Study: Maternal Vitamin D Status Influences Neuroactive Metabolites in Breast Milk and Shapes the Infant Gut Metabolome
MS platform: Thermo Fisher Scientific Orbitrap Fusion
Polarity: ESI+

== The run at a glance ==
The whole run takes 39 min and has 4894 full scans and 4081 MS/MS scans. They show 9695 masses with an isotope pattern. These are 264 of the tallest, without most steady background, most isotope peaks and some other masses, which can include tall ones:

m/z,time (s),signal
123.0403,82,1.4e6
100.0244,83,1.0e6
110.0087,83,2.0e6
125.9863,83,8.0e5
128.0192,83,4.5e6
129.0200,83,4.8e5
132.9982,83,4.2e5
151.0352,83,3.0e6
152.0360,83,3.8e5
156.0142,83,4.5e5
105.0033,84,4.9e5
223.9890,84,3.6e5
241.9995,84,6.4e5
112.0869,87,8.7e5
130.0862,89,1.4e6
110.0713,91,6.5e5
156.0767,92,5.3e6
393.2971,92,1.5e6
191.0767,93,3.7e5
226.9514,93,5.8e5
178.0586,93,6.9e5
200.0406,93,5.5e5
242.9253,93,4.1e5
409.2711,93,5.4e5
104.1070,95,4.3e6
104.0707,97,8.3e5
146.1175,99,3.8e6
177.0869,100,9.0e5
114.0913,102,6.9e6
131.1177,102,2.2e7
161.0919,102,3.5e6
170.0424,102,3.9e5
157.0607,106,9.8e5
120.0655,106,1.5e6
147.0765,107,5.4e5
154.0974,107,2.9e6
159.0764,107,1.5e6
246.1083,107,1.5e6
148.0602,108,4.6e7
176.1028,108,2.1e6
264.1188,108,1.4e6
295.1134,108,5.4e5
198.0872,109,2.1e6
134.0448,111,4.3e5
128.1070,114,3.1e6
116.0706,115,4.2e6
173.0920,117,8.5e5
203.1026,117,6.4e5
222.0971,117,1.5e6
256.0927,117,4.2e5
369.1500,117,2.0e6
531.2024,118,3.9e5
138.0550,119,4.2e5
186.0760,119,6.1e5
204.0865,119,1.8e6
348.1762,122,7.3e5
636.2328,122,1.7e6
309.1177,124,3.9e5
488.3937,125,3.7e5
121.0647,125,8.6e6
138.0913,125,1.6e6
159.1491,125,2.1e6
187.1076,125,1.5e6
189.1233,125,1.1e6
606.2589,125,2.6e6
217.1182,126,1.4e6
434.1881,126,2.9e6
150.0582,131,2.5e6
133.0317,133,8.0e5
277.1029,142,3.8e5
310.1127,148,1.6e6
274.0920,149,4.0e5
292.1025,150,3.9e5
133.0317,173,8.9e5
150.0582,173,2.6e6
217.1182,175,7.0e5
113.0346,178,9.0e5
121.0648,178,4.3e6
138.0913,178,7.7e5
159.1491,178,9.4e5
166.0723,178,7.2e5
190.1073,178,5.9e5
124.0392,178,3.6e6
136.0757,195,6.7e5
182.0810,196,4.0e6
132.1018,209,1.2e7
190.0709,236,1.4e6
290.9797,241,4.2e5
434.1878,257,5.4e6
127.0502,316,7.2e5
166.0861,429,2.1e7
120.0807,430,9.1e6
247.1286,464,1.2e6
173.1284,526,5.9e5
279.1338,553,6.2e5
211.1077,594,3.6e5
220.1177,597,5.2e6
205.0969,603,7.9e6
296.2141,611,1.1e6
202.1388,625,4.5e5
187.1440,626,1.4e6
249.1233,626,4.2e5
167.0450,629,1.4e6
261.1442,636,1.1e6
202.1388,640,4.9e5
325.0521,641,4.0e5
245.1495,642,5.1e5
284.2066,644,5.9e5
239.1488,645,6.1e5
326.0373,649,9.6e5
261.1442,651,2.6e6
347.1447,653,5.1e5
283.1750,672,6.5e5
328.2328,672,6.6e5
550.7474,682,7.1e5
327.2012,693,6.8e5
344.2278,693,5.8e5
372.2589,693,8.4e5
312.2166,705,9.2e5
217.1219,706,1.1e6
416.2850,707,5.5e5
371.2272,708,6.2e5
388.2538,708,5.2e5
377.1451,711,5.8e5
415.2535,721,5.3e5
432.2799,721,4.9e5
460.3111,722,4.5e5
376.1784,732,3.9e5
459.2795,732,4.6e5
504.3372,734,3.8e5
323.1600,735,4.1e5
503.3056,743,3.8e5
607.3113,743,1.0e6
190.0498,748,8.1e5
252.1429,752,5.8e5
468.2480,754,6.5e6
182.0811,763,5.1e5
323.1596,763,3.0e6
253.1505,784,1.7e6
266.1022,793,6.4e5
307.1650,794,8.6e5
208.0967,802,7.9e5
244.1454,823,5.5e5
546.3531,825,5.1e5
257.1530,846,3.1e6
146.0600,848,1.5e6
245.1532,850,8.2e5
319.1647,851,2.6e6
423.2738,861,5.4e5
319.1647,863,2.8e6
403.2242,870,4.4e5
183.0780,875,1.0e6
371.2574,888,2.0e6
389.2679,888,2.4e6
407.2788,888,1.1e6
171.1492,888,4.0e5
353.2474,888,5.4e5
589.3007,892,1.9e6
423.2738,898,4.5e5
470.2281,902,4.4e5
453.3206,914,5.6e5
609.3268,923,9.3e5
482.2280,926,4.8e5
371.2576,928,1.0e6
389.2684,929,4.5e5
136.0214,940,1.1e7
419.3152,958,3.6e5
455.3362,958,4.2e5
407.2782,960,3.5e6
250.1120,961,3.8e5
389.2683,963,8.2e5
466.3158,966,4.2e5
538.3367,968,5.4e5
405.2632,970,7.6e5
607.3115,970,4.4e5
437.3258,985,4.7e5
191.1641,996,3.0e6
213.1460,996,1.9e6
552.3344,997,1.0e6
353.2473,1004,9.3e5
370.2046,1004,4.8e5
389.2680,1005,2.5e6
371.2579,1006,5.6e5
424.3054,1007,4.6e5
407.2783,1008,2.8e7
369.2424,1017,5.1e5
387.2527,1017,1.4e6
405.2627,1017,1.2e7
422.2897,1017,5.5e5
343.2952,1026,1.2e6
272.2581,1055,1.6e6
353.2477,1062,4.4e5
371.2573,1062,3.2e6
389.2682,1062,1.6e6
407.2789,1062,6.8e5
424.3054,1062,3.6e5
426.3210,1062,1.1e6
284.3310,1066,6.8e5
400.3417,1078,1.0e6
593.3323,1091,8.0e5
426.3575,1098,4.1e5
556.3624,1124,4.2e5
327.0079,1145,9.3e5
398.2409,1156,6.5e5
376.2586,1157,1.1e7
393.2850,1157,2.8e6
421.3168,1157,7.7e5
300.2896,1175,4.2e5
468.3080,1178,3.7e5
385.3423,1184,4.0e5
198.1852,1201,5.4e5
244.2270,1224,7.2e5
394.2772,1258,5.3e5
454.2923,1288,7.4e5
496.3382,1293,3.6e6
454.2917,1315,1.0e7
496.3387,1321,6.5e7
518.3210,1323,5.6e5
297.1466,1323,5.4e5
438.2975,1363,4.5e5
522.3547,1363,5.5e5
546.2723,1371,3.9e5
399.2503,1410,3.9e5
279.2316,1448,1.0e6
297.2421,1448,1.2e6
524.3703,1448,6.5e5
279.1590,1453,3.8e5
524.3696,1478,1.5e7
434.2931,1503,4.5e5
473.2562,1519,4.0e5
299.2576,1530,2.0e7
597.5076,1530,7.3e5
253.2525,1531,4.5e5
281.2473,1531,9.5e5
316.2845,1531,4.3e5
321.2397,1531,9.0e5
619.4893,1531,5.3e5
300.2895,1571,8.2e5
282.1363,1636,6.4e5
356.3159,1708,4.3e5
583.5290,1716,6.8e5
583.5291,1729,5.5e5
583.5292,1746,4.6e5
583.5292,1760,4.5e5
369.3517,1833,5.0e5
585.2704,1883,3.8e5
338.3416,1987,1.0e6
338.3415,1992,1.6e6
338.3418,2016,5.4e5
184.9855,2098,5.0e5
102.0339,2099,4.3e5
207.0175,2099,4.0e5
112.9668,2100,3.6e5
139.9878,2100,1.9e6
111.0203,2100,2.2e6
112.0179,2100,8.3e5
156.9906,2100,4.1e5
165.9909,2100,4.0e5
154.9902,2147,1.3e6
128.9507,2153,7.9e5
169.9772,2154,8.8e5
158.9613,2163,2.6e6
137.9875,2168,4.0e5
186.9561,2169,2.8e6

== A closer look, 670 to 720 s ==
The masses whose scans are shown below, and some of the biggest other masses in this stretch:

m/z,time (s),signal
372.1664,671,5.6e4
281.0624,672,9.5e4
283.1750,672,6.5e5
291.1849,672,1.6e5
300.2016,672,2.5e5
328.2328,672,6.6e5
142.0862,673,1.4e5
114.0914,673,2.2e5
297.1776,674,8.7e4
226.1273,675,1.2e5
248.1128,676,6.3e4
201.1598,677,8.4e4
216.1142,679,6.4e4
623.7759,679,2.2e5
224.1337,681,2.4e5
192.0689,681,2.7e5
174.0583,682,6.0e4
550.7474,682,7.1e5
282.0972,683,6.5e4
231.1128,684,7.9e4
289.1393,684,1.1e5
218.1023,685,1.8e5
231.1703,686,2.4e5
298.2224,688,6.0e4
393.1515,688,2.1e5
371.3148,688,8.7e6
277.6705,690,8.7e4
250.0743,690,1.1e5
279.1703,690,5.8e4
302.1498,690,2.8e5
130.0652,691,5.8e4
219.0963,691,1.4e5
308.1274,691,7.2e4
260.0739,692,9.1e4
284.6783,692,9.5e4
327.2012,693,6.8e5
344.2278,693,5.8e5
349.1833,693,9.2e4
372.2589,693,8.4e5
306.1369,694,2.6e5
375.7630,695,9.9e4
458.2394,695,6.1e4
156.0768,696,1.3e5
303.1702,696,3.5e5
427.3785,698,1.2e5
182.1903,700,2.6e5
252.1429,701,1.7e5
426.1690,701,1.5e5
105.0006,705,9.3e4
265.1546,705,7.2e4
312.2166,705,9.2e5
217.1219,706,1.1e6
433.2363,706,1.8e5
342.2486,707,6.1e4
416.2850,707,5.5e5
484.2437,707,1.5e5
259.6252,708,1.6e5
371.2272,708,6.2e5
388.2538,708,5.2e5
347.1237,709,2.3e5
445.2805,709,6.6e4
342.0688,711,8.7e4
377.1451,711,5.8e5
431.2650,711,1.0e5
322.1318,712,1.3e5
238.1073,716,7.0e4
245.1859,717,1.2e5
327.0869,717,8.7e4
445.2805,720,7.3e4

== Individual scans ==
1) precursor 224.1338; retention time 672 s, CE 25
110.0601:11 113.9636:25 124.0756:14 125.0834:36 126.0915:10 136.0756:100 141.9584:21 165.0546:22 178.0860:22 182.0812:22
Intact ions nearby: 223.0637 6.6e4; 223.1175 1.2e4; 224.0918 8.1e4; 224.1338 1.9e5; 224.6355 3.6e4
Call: Reads as multiply charged ion. Another ion of the same compound would help confirm this. Estimated probability 0.90.

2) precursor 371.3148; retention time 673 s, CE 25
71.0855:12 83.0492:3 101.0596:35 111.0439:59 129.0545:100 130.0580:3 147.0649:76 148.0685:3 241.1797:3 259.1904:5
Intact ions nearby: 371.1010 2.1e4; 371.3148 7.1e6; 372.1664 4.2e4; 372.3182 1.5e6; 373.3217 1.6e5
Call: Putatively Di(2-ethylhexyl) adipate (C22H42O4, [M+H]+): CCCCC(CC)COC(=O)CCCCC(=O)OCC(CC)CCCC. Compound class: Lipids and lipid-like molecules > Fatty Acyls.
Fragment ions: m/z 71.0855 C5H11+; m/z 83.0492 C5H7O+; m/z 101.0596 C5H9O2+; m/z 111.0439 C6H7O2+; m/z 129.0545 C6H9O3+; m/z 147.0649 C6H11O4+; m/z 241.1797 C14H25O3+ (loss of C8H18O); m/z 259.1904 C14H27O4+ (loss of C8H16)

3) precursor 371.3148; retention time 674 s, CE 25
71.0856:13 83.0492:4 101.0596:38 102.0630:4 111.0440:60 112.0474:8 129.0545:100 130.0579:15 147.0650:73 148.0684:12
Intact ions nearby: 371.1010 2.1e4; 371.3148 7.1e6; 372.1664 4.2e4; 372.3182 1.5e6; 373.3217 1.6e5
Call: Di(2-ethylhexyl) adipate, C22H42O4, [M+H]+, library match (level 2). SMILES CCCCC(CC)COC(=O)CCCCC(=O)OCC(CC)CCCC No standard was run, so an isomer is possible. Compound class: Lipids and lipid-like molecules > Fatty Acyls.
Fragment ions: m/z 71.0856 C5H11+; m/z 83.0492 C5H7O+; m/z 101.0596 C5H9O2+; m/z 111.0440 C6H7O2+; m/z 129.0545 C6H9O3+; m/z 147.0650 C6H11O4+

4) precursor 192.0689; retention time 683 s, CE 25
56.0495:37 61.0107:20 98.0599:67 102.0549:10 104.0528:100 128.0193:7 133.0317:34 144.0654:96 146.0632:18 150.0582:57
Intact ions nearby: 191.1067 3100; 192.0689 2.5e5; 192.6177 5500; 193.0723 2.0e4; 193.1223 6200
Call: Level 2: N-acetyl-dl-methionine | C7H13NO3S | [M+H]+ | CSCCC(NC(C)=O)C(=O)O Ambiguous: CCCC(=O)NC(CS)C(=O)O fits too. Compound class: Organic acids and derivatives > Carboxylic acids and derivatives.
Fragment ions: m/z 56.0495 C3H6N+ (loss of C4H8O3S); m/z 61.0107 C2H5S+ (loss of C5H9NO3); m/z 98.0599 C5H8NO+ (loss of C2H6O2S); m/z 102.0549 C4H8NO2+ (loss of C3H6OS); m/z 104.0528 C4H10NS+ (loss of C3H4O3); m/z 133.0317 C5H9O2S+ (loss of C2H5NO); m/z 144.0654 C6H10NO3+ (loss of CH4S); m/z 146.0632 C6H12NOS+ (loss of CH2O2); m/z 150.0582 C5H12NO2S+ (loss of C2H2O)

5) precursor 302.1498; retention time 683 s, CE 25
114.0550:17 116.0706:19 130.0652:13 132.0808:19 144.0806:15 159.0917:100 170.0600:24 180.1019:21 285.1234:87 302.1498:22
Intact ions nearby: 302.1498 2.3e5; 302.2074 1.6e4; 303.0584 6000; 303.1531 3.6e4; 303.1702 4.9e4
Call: Formula C16H19N3O3, ion [M+H]+. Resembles trp-pro (NC(Cc1c[nH]c2ccccc12)C(=O)N1CCCC1C(=O)O) but not peak for peak; possibly an isomer. (Organic acids and derivatives / Carboxylic acids and derivatives).
Fragment ions: m/z 132.0808 C9H10N+ (loss of C7H10N2O3); m/z 144.0806 C10H10N+ (loss of C6H10N2O3); m/z 159.0917 C10H11N2+ (loss of C6H9NO3); m/z 170.0600 C11H8NO+ (loss of C5H12N2O2); m/z 285.1234 C16H17N2O3+ (loss of NH3); m/z 302.1498 C16H20N3O3+ precursor

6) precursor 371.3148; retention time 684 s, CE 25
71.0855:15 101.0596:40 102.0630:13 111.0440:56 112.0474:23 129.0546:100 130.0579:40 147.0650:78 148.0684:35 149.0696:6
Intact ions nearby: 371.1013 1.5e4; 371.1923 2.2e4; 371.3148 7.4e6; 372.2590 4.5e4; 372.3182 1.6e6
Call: [M+H]+ of C22H42O4. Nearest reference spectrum Di(2-ethylhexyl) adipate, CCCCC(CC)COC(=O)CCCCC(=O)OCC(CC)CCCC; the fit is partial, so an isomer is as likely. Belongs to Lipids and lipid-like molecules / Fatty Acyls.
Fragment ions: m/z 71.0855 C5H11+; m/z 101.0596 C5H9O2+; m/z 111.0440 C6H7O2+; m/z 129.0546 C6H9O3+; m/z 147.0650 C6H11O4+

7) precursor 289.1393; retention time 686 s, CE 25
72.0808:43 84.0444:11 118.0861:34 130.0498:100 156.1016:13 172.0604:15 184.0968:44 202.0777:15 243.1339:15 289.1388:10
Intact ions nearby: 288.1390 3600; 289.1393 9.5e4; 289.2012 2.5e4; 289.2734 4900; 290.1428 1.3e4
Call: Ion C12H21N2O6+, likely [M+H]+ of C12H20N2O6; structure open. Estimated probability 0.98. Class: Carboxylic acids and derivatives.
Structure candidates for C12H20N2O6 [M+H]+, most likely first: CC(=O)NC(CCC(=O)NC(C(=O)O)C(C)C)C(=O)O (in silico): 0.22; other: 0.78
Fragment ions: m/z 72.0808 C4H10N+; m/z 84.0444 C4H6NO+; m/z 118.0861 C5H12NO2+ (loss of C7H9NO4); m/z 130.0498 C5H8NO3+ (loss of C7H13NO3); m/z 156.1016 C8H14NO2+ (loss of C4H7NO4); m/z 172.0604 C7H10NO4+ (loss of C5H11NO2); m/z 184.0968 C9H14NO3+ (loss of C3H7NO3); m/z 243.1339 C11H19N2O4+ (loss of CH2O2); m/z 289.1388 C12H21N2O6+ precursor

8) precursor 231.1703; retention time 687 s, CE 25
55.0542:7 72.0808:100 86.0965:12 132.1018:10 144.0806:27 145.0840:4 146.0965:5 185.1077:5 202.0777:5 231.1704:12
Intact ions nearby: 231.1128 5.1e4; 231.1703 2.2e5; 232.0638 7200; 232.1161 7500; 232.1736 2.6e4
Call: Ion C11H23N2O3+, likely [M+H]+ of C11H22N2O3; structure open. Estimated probability 0.97. Class: Carboxylic acids and derivatives.
Structure candidates for C11H22N2O3 [M+H]+, most likely first: Valylleucine, CC(C)CC(NC(=O)C(N)C(C)C)C(=O)O: 0.08; ValylIsoleucine, CCC(C)C(NC(=O)C(N)C(C)C)C(=O)O: 0.05; other: 0.87
Fragment ions: m/z 55.0542 C4H7+ (loss of C7H16N2O3); m/z 72.0808 C4H10N+ (loss of C7H13NO3); m/z 86.0965 C5H12N+ (loss of C6H11NO3); m/z 132.1018 C6H14NO2+ (loss of C5H9NO); m/z 146.0965 C10H12N+; m/z 231.1704 C11H23N2O3+ precursor

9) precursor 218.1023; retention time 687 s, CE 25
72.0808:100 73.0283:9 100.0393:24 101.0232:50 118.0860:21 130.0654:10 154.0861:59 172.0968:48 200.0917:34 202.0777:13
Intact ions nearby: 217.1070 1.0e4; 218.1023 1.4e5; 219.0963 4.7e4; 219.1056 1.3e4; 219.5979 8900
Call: Likely 2-(3-carboxypropanoylamino)-3-methylbutanoic acid, CC(C)C(NC(=O)CCC(=O)O)C(=O)O (C9H15NO5, [M+H]+). Estimated probability 0.72. Class: Carboxylic acids and derivatives.
Structure candidates for C9H15NO5 [M+H]+, most likely first: 2-(3-carboxypropanoylamino)-3-methylbutanoic acid, CC(C)C(NC(=O)CCC(=O)O)C(=O)O: 0.72; other: 0.28
Fragment ions: m/z 72.0808 C4H10N+ valine immonium; m/z 73.0283 C3H5O2+ (loss of C6H11NO3); m/z 100.0393 C4H6NO2+ (loss of C5H10O3); m/z 101.0232 C4H5O3+ (loss of C5H11NO2); m/z 118.0860 C5H12NO2+ (loss of C4H4O3); m/z 154.0861 C8H12NO2+ (loss of CH2O2 + H2O); m/z 172.0968 C8H14NO3+ (loss of CH2O2); m/z 200.0917 C9H14NO4+ (loss of H2O)

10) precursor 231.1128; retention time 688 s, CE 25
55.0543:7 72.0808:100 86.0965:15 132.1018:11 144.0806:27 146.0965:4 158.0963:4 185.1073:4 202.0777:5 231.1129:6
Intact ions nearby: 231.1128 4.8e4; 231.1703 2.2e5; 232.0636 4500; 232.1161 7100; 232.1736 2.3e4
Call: Ion C13H15N2O2+, likely [M+H]+ of C13H14N2O2; structure open. Estimated probability 0.93.
Structure candidates for C13H14N2O2 [M+H]+, most likely first: CN1Cc2[nH]c3ccccc3c2CC1C(=O)O: 0.15; Cc1cccc2c3c([nH]c12)CNC(C(=O)O)C3: 0.06; Cc1ccc2[nH]c3c(c2c1)CC(C(=O)O)NC3: 0.05; other: 0.74
Fragment ions: m/z 55.0543 C4H7+ (loss of C9H8N2O2); m/z 72.0808 C4H10N+ (loss of C9H5NO2); m/z 144.0806 C10H10N+ (loss of C3H5NO2); m/z 231.1129 C13H15N2O2+ precursor

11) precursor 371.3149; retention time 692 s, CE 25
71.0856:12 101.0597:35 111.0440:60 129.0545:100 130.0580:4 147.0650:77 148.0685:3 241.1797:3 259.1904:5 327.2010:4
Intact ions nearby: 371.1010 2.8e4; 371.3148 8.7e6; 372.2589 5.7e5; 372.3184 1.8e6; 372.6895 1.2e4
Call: Neutral formula C22H42O4 ([M+H]+); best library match Di(2-ethylhexyl) adipate, SMILES CCCCC(CC)COC(=O)CCCCC(=O)OCC(CC)CCCC. (Lipids and lipid-like molecules / Fatty Acyls).
Fragment ions: m/z 71.0856 C5H11+; m/z 101.0597 C5H9O2+; m/z 111.0440 C6H7O2+; m/z 129.0545 C6H9O3+; m/z 147.0650 C6H11O4+; m/z 241.1797 C14H25O3+ (loss of C8H18O); m/z 259.1904 C14H27O4+ (loss of C8H16)

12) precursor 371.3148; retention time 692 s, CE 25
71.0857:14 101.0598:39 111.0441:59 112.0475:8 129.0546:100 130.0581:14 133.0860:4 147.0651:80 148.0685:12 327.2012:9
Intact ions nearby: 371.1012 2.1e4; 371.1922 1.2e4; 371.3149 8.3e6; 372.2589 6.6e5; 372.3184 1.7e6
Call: C22H42O4, [M+H]+: Di(2-ethylhexyl) adipate or an isomer (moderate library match). CCCCC(CC)COC(=O)CCCCC(=O)OCC(CC)CCCC. Belongs to Lipids and lipid-like molecules > Fatty Acyls.
Fragment ions: m/z 71.0857 C5H11+; m/z 101.0598 C5H9O2+; m/z 111.0441 C6H7O2+; m/z 129.0546 C6H9O3+; m/z 147.0651 C6H11O4+

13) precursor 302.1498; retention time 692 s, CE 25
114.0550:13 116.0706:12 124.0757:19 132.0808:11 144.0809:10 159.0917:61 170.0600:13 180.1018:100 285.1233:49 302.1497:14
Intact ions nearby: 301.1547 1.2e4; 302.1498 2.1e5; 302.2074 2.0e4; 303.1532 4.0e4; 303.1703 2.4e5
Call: Likely trp-pro, NC(Cc1c[nH]c2ccccc12)C(=O)N1CCCC1C(=O)O or a close isomer (C16H19N3O3, [M+H]+). Estimated probability 0.84. Class: Carboxylic acids and derivatives.
Fragment ions: m/z 114.0550 C5H8NO2+ (loss of C11H12N2O); m/z 116.0706 C5H10NO2+ (loss of C11H10N2O); m/z 124.0757 C7H10NO+ (loss of C9H10N2O2); m/z 132.0808 C9H10N+ (loss of C7H10N2O3); m/z 144.0809 C10H10N+ (loss of C6H10N2O3); m/z 159.0917 C10H11N2+ (loss of C6H9NO3); m/z 170.0600 C11H8NO+ (loss of C5H12N2O2); m/z 180.1018 C10H14NO2+ (loss of C6H6N2O); m/z 285.1233 C16H17N2O3+ (loss of NH3); m/z 302.1497 C16H20N3O3+ precursor

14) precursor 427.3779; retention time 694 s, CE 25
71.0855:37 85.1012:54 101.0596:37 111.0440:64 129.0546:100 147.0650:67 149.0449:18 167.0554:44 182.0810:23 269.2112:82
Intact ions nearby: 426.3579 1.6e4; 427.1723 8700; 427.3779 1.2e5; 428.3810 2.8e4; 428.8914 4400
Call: Ion C26H51O4+, likely [M+H]+ of C26H50O4; structure open. Estimated probability 0.98. Class: Fatty Acyls.
Structure candidates for C26H50O4 [M+H]+, most likely first: bis(8-methylnonyl) hexanedioate, CC(C)CCCCCCCOC(=O)CCCCC(=O)OCCCCCCCC(C)C: 0.20; didecyl hexanedioate, CCCCCCCCCCOC(=O)CCCCC(=O)OCCCCCCCCCC: 0.05; CC(C)CCCC(C)CCOC(=O)CCCCC(=O)OCCC(C)CCCC(C)C (in silico): 0.04; bis(5-methyl-2-propan-2-ylhexyl) hexanedioate, CC(C)CCC(COC(=O)CCCCC(=O)OCC(CCC(C)C)C(C)C)C(C)C: 0.04; bis(2-ethyloctyl) hexanedioate, CCCCCCC(CC)COC(=O)CCCCC(=O)OCC(CC)CCCCCC: 0.04; other: 0.63
Fragment ions: m/z 71.0855 C5H11+; m/z 85.1012 C6H13+; m/z 101.0596 C5H9O2+; m/z 111.0440 C6H7O2+; m/z 129.0546 C6H9O3+; m/z 147.0650 C6H11O4+; m/z 269.2112 C16H29O3+ (loss of C10H22O)

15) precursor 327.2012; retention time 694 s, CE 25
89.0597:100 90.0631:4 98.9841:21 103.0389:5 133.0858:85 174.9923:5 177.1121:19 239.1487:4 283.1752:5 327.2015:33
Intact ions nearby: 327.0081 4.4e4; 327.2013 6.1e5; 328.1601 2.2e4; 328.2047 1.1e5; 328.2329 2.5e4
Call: The ion is C14H31O8+. Estimated probability 1.00. Class: Organooxygen compounds.
Fragment ions: m/z 89.0597 C4H9O2+; m/z 103.0389 C4H7O3+; m/z 133.0858 C6H13O3+ (loss of C8H18O5); m/z 177.1121 C8H17O4+ (loss of C6H14O4); m/z 283.1752 C12H27O7+ (loss of C2H4O); m/z 327.2015 C14H31O8+ precursor

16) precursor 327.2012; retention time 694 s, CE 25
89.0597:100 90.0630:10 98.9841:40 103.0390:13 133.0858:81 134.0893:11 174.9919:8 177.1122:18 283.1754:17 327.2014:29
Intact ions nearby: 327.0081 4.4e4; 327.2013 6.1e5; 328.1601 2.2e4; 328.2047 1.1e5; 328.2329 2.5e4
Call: C14H30O8, seen as [M+H]+; assigned to heptaethylene glycol, OCCOCCOCCOCCOCCOCCOCCO. Estimated probability 0.94. Class: Organooxygen compounds.
Structure candidates for C14H30O8 [M+H]+, most likely first: heptaethylene glycol, OCCOCCOCCOCCOCCOCCOCCO: 0.94; other: 0.06
Fragment ions: m/z 89.0597 C4H9O2+; m/z 103.0390 C4H7O3+; m/z 133.0858 C6H13O3+ (loss of C8H18O5); m/z 177.1122 C8H17O4+ (loss of C6H14O4); m/z 283.1754 C12H27O7+ (loss of C2H4O); m/z 327.2014 C14H31O8+ precursor

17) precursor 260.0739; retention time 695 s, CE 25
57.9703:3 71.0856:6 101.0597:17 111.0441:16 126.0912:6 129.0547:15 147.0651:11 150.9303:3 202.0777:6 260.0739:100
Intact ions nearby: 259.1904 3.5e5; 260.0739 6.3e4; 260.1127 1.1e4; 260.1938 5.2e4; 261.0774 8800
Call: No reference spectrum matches. Candidate ion formulas, none certain: C8H15NNaO7+, score 0.66. If right, neutral C8H15NO7, [M+Na]+. Under C8H15NNaO7+: fragment formulas: 147.0651 C6H11O4+, 129.0547 C6H9O3+, 111.0441 C6H7O2+, 101.0597 C5H9O2+, 71.0856 C5H11+. The spectrum may be mixed.

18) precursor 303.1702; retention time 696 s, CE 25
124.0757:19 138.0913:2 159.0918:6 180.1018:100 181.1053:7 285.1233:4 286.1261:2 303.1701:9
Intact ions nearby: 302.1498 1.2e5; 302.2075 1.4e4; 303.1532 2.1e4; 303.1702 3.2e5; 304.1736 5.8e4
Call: Tentative composition C17H23N2O3+. Estimated probability 0.53.
Fragment ions: m/z 124.0757 C7H10NO+ (loss of C10H13NO2); m/z 159.0918 C10H11N2+ (loss of C7H12O3); m/z 180.1018 C10H14NO2+ (loss of C7H9NO); m/z 303.1701 C17H23N2O3+ precursor

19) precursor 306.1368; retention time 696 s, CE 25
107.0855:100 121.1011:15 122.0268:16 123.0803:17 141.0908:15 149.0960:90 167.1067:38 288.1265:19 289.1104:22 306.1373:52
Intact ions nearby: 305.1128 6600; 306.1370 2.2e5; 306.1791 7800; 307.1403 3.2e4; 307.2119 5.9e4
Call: Ion C13H24NO5S+, likely [M+H]+ of C13H23NO5S; structure open. Estimated probability 0.90. Class: Carboxylic acids and derivatives.
Fragment ions: m/z 107.0855 C8H11+ (loss of C5H13NO5S); m/z 121.1011 C9H13+ (loss of C4H11NO5S); m/z 122.0268 C3H8NO2S+ (loss of C10H16O3); m/z 123.0803 C8H11O+ (loss of C5H13NO4S); m/z 141.0908 C8H13O2+ (loss of C5H11NO3S); m/z 149.0960 C10H13O+; m/z 167.1067 C10H15O2+ (loss of C3H9NO3S); m/z 288.1265 C13H22NO4S+ (loss of H2O); m/z 289.1104 C13H21O5S+ (loss of NH3); m/z 306.1373 C13H24NO5S+ precursor

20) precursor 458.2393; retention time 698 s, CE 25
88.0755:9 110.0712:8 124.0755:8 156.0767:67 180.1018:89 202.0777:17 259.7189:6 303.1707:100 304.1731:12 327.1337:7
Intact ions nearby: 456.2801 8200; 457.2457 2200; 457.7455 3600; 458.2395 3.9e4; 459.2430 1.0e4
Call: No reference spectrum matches. Candidate ion formulas, none certain: C23H32N5O5+, score 0.57. If right, neutral C23H31N5O5, [M+H]+. Under C23H32N5O5+: fragment formulas: 327.1337 C18H19N2O4+, 303.1707 C17H23N2O3+, 180.1018 C10H14NO2+, 156.0767 C6H10N3O2+, 124.0755 C7H10NO+, 110.0712 C5H8N3+, 88.0755 C4H10NO+.

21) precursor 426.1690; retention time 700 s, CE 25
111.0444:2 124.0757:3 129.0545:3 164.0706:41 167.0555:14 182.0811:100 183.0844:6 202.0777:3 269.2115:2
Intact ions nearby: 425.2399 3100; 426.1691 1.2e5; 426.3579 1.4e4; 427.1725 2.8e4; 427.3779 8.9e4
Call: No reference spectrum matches. Candidate ion formulas, none certain: C19H28N3O6S+, score 0.78. If right, neutral C19H27N3O6S, [M+H]+. Under C19H28N3O6S+: fragments: 182.0811 C9H12NO3+, 167.0555 C5H11O6+, 164.0706 C9H10NO2+.

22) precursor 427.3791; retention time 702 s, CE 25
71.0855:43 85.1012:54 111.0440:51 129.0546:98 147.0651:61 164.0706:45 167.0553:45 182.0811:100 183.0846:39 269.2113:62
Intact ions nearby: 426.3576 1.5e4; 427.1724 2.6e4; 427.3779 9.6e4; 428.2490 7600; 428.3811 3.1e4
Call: Ion C26H51O4+, likely [M+H]+ of C26H50O4; structure open. Estimated probability 0.95. Class: Fatty Acyls.
Structure candidates for C26H50O4 [M+H]+, most likely first: bis(8-methylnonyl) hexanedioate, CC(C)CCCCCCCOC(=O)CCCCC(=O)OCCCCCCCC(C)C: 0.20; didecyl hexanedioate, CCCCCCCCCCOC(=O)CCCCC(=O)OCCCCCCCCCC: 0.05; CC(C)CCCC(C)CCOC(=O)CCCCC(=O)OCCC(C)CCCC(C)C (in silico): 0.04; bis(5-methyl-2-propan-2-ylhexyl) hexanedioate, CC(C)CCC(COC(=O)CCCCC(=O)OCC(CCC(C)C)C(C)C)C(C)C: 0.04; bis(2-ethyloctyl) hexanedioate, CCCCCCC(CC)COC(=O)CCCCC(=O)OCC(CC)CCCCCC: 0.04; other: 0.63
Fragment ions: m/z 71.0855 C5H11+; m/z 85.1012 C6H13+; m/z 111.0440 C6H7O2+; m/z 129.0546 C6H9O3+; m/z 147.0651 C6H11O4+; m/z 269.2113 C16H29O3+ (loss of C10H22O)

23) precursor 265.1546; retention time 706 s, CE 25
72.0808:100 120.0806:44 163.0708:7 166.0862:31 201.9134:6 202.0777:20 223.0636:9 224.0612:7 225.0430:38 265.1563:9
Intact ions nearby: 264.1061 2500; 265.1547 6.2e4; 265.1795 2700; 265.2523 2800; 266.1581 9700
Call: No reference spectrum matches. No confident formula. Low-mass fragments fit 120.0806 C8H10N+, 72.0808 C4H10N+. Possible markers: 120.0806 (phenylalanine immonium).

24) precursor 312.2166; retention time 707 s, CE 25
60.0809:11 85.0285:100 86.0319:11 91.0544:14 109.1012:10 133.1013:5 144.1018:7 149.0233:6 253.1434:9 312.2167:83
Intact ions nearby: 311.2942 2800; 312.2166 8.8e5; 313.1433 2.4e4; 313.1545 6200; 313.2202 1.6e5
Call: Fragments are those of a acylcarnitine. Mass fits CAR 10:2, C17H29NO4, as [M+H]+. Double-bond position and branching are not determined.
Fragment ions: m/z 60.0809 C3H10N+; m/z 85.0285 C4H5O2+; m/z 91.0544 C7H7+; m/z 109.1012 C8H13+; m/z 133.1013 C10H13+ (loss of C7H17NO4); m/z 144.1018 C7H14NO2+ (loss of C10H16O2); m/z 149.0233 C8H5O3+; m/z 253.1434 C14H21O4+ (loss of C3H9N); m/z 312.2167 C17H30NO4+ precursor

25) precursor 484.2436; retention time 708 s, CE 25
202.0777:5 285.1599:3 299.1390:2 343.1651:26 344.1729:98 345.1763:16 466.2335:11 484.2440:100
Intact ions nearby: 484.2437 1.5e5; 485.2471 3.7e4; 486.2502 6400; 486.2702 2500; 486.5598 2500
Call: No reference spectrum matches. Candidate ion formulas, none certain: C22H40NNaO7P+, score 0.79. If right, neutral C22H40NO7P, [M+Na]+. Under C22H40NNaO7P+: assigned product ions: 466.2335 C22H38NNaO6P+, 343.1651 C15H29NaO5P+. Mass differences fit H2O to 466.2335.

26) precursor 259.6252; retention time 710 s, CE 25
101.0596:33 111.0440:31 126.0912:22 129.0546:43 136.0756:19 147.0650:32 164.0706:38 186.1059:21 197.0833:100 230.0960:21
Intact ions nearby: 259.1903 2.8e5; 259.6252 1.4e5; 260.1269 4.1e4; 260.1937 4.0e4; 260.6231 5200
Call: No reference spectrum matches. No confident formula. The spectrum may be mixed.

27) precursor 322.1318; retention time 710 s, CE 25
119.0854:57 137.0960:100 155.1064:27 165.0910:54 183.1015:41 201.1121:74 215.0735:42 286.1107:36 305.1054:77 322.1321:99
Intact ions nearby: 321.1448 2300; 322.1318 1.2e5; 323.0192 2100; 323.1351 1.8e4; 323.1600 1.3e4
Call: Ion C13H24NO6S+, likely [M+H]+ of C13H23NO6S; structure open. Estimated probability 0.95. Class: Carboxylic acids and derivatives.
Structure candidates for C13H23NO6S [M+H]+, most likely first: NC(CSC(CCCCCCC(=O)O)CC(=O)O)C(=O)O (in silico): 0.13; other: 0.87
Fragment ions: m/z 119.0854 C9H11+; m/z 137.0960 C9H13O+ (loss of C4H11NO5S); m/z 155.1064 C9H15O2+ (loss of C4H9NO4S); m/z 165.0910 C10H13O2+; m/z 183.1015 C10H15O3+ (loss of C3H9NO3S); m/z 201.1121 C10H17O4+ (loss of C3H7NO2S); m/z 215.0735 C10H15O3S+ (loss of C3H9NO3); m/z 286.1107 C13H20NO4S+ (loss of 2 H2O); m/z 305.1054 C13H21O6S+ (loss of NH3); m/z 322.1321 C13H24NO6S+ precursor

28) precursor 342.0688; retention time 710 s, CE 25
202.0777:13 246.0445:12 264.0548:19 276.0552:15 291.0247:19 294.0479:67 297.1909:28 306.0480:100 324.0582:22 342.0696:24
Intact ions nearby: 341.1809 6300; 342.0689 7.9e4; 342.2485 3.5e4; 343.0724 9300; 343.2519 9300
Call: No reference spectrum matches. No confident formula. Mass differences fit H2O to 324.0582, 2 H2O to 306.0480.

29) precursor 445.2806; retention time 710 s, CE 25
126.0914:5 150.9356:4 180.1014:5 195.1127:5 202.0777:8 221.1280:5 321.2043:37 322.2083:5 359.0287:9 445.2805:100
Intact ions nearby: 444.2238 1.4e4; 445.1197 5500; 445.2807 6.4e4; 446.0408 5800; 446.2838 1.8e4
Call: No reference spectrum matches. Candidate ion formulas, none certain: C24H37N4O4+, score 0.19. Low-mass fragments fit 126.0914 C7H12NO+.

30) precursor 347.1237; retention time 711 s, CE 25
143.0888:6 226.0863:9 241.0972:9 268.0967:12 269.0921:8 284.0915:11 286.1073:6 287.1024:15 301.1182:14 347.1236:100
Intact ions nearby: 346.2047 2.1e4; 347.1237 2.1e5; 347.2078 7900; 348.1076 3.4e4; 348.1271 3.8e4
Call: Ion C17H19N2O6+, likely [M+H]+ of C17H18N2O6; structure open. Estimated probability 0.78.
Fragment ions: m/z 226.0863 C14H12NO2+ (loss of C3H7NO4); m/z 241.0972 C14H13N2O2+ (loss of C3H6O4); m/z 268.0967 C16H14NO3+ (loss of CH5NO3); m/z 269.0921 C15H13N2O3+ (loss of C2H6O3); m/z 284.0915 C16H14NO4+ (loss of CH5NO2); m/z 286.1073 C16H16NO4+ (loss of CH3NO2); m/z 287.1024 C15H15N2O4+ (loss of C2H4O2); m/z 301.1182 C16H17N2O4+ (loss of CH2O2); m/z 347.1236 C17H19N2O6+ precursor

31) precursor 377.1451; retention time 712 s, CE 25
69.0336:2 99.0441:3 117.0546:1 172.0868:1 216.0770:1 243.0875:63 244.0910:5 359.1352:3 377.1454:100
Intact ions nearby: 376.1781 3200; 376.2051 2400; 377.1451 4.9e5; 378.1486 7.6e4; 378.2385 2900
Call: [M+H]+ of Riboflavin (C17H20N4O6); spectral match. Cc1cc2nc3c(O)nc(=O)nc-3n(CC(O)C(O)C(O)CO)c2cc1C. Compound class: Organoheterocyclic compounds > Pteridines and derivatives.
Fragment ions: m/z 69.0336 C4H5O+; m/z 99.0441 C5H7O2+; m/z 117.0546 C5H9O3+; m/z 172.0868 C10H10N3+; m/z 216.0770 C11H10N3O2+ (loss of C6H11NO4); m/z 243.0875 C12H11N4O2+ (loss of C5H10O4); m/z 359.1352 C17H19N4O5+ (loss of H2O); m/z 377.1454 C17H21N4O6+ precursor

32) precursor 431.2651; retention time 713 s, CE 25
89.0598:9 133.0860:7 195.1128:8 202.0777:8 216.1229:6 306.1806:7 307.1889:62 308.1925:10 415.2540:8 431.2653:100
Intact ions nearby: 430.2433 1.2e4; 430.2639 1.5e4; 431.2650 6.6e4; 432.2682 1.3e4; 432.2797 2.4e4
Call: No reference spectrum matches. No confident formula. Low-mass fragments fit 133.0860 C6H13O3+, 89.0598 C4H9O2+.

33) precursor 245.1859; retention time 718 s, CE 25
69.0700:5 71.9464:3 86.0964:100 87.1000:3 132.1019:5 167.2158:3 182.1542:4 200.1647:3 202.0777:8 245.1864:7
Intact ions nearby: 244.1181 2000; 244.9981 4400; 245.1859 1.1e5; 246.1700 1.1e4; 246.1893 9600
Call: Ion C12H25N2O3+, likely [M+H]+ of C12H24N2O3; structure open. Estimated probability 0.98. Class: Carboxylic acids and derivatives.
Structure candidates for C12H24N2O3 [M+H]+, most likely first: Isoleucylisoleucine, CCC(C)C(N)C(=O)NC(C(=O)O)C(C)CC: 0.06; Leucylleucine, CC(C)CC(N)C(=O)NC(CC(C)C)C(=O)O: 0.05; H-Leu-Ile-OH, CCC(C)C(NC(=O)C(N)CC(C)C)C(=O)O: 0.05; H-Ile-Leu-OH, CCC(C)C(N)C(=O)NC(CC(C)C)C(=O)O: 0.04; other: 0.80
Fragment ions: m/z 69.0700 C5H9+ (loss of C7H16N2O3); m/z 86.0964 C5H12N+ (loss of C7H13NO3); m/z 132.1019 C6H14NO2+ (loss of C6H11NO); m/z 245.1864 C12H25N2O3+ precursor

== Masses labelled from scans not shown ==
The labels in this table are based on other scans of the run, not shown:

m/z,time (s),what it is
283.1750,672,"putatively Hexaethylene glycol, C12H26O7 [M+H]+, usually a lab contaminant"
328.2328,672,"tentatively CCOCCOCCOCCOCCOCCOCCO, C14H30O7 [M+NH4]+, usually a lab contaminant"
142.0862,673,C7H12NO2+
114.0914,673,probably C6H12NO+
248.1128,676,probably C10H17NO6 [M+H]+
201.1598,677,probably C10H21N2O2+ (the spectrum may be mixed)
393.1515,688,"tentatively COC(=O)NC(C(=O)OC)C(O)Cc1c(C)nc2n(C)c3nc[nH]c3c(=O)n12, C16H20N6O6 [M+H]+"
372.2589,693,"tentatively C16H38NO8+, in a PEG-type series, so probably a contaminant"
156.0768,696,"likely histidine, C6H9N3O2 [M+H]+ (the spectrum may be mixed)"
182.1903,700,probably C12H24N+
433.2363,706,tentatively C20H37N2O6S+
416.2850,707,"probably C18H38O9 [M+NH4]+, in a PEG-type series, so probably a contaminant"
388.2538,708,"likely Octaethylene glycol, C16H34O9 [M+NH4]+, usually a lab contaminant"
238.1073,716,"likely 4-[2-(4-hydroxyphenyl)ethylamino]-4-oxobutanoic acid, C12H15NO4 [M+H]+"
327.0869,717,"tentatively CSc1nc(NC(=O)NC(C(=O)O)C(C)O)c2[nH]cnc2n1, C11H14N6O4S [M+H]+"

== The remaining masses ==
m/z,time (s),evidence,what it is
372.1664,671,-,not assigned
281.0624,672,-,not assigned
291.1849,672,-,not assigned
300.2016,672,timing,"probably [M+NH4]+ of the molecule that gives 283.1750 (putatively Hexaethylene glycol), usually a lab contaminant"
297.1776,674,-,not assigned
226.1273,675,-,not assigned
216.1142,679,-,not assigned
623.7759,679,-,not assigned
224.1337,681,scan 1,probably a multiply charged ion
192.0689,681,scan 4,"putatively N-acetyl-dl-methionine or an isomer, C7H13NO3S [M+H]+"
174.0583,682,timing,probably [M+H-H2O]+ of the molecule that gives 192.0689 (putatively N-acetyl-dl-methionine or an isomer)
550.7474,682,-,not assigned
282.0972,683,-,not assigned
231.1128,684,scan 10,probably C13H14N2O2 [M+H]+
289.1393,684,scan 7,probably C12H20N2O6 [M+H]+
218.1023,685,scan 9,"likely 2-(3-carboxypropanoylamino)-3-methylbutanoic acid, C9H15NO5 [M+H]+"
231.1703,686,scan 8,probably C11H22N2O3 [M+H]+
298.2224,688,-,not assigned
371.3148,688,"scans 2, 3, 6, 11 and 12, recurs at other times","putatively Di(2-ethylhexyl) adipate, C22H42O4 [M+H]+, usually a lab contaminant (perhaps background, or a peak's tail)"
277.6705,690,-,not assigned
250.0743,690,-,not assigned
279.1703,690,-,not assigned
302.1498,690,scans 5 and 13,"likely trp-pro or an isomer, C16H19N3O3 [M+H]+"
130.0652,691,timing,probably an in-source fragment of the molecule that gives 302.1498 (likely trp-pro or an isomer)
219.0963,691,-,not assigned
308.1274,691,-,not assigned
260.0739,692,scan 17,not assigned
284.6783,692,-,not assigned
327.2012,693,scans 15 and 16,"heptaethylene glycol, C14H30O8 [M+H]+, usually a lab contaminant"
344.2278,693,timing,"probably [M+NH4]+ of the molecule that gives 327.2012 (heptaethylene glycol), usually a lab contaminant"
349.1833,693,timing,"probably [M+Na]+ of the molecule that gives 327.2012 (heptaethylene glycol), usually a lab contaminant"
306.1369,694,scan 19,probably C13H23NO5S [M+H]+
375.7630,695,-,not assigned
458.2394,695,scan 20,not assigned
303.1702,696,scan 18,tentatively C17H23N2O3+
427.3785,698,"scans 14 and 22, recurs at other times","probably C26H50O4 [M+H]+ (perhaps background, or a peak's tail)"
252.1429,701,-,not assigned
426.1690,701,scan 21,not assigned
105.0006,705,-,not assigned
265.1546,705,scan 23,not assigned
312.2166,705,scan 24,"CAR 10:2, C17H29NO4 [M+H]+"
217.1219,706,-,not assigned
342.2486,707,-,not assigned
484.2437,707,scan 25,not assigned
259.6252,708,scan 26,not assigned
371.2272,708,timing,"probably [M+H]+ of the molecule that gives 388.2538 (likely Octaethylene glycol), usually a lab contaminant"
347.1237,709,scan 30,probably C17H18N2O6 [M+H]+
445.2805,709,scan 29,not assigned
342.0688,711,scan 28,not assigned
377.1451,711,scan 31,"putatively Riboflavin, C17H20N4O6 [M+H]+"
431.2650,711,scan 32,not assigned
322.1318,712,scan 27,probably C13H23NO6S [M+H]+
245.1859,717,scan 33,probably C12H24N2O3 [M+H]+
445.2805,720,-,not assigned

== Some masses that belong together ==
- At 672 s, 2 masses probably come from one molecule, putatively Hexaethylene glycol (C12H26O7), usually a lab contaminant: 283.1750 [M+H]+ and 300.2016 [M+NH4]+.
- At 681 s, 2 masses probably come from one molecule, putatively N-acetyl-dl-methionine or an isomer (C7H13NO3S): 192.0689 [M+H]+ and 174.0583 [M+H-H2O]+.
- At 690 s, 2 masses probably come from one molecule, likely trp-pro or an isomer (C16H19N3O3): 302.1498 [M+H]+ and 130.0652 fragment.
- At 693 s, 3 masses probably come from one molecule, heptaethylene glycol (C14H30O8), usually a lab contaminant: 327.2012 [M+H]+, 349.1833 [M+Na]+ and 344.2278 [M+NH4]+.
- At 708 s, 2 masses probably come from one molecule, likely Octaethylene glycol (C16H34O9), usually a lab contaminant: 388.2538 [M+NH4]+ and 371.2272 [M+H]+.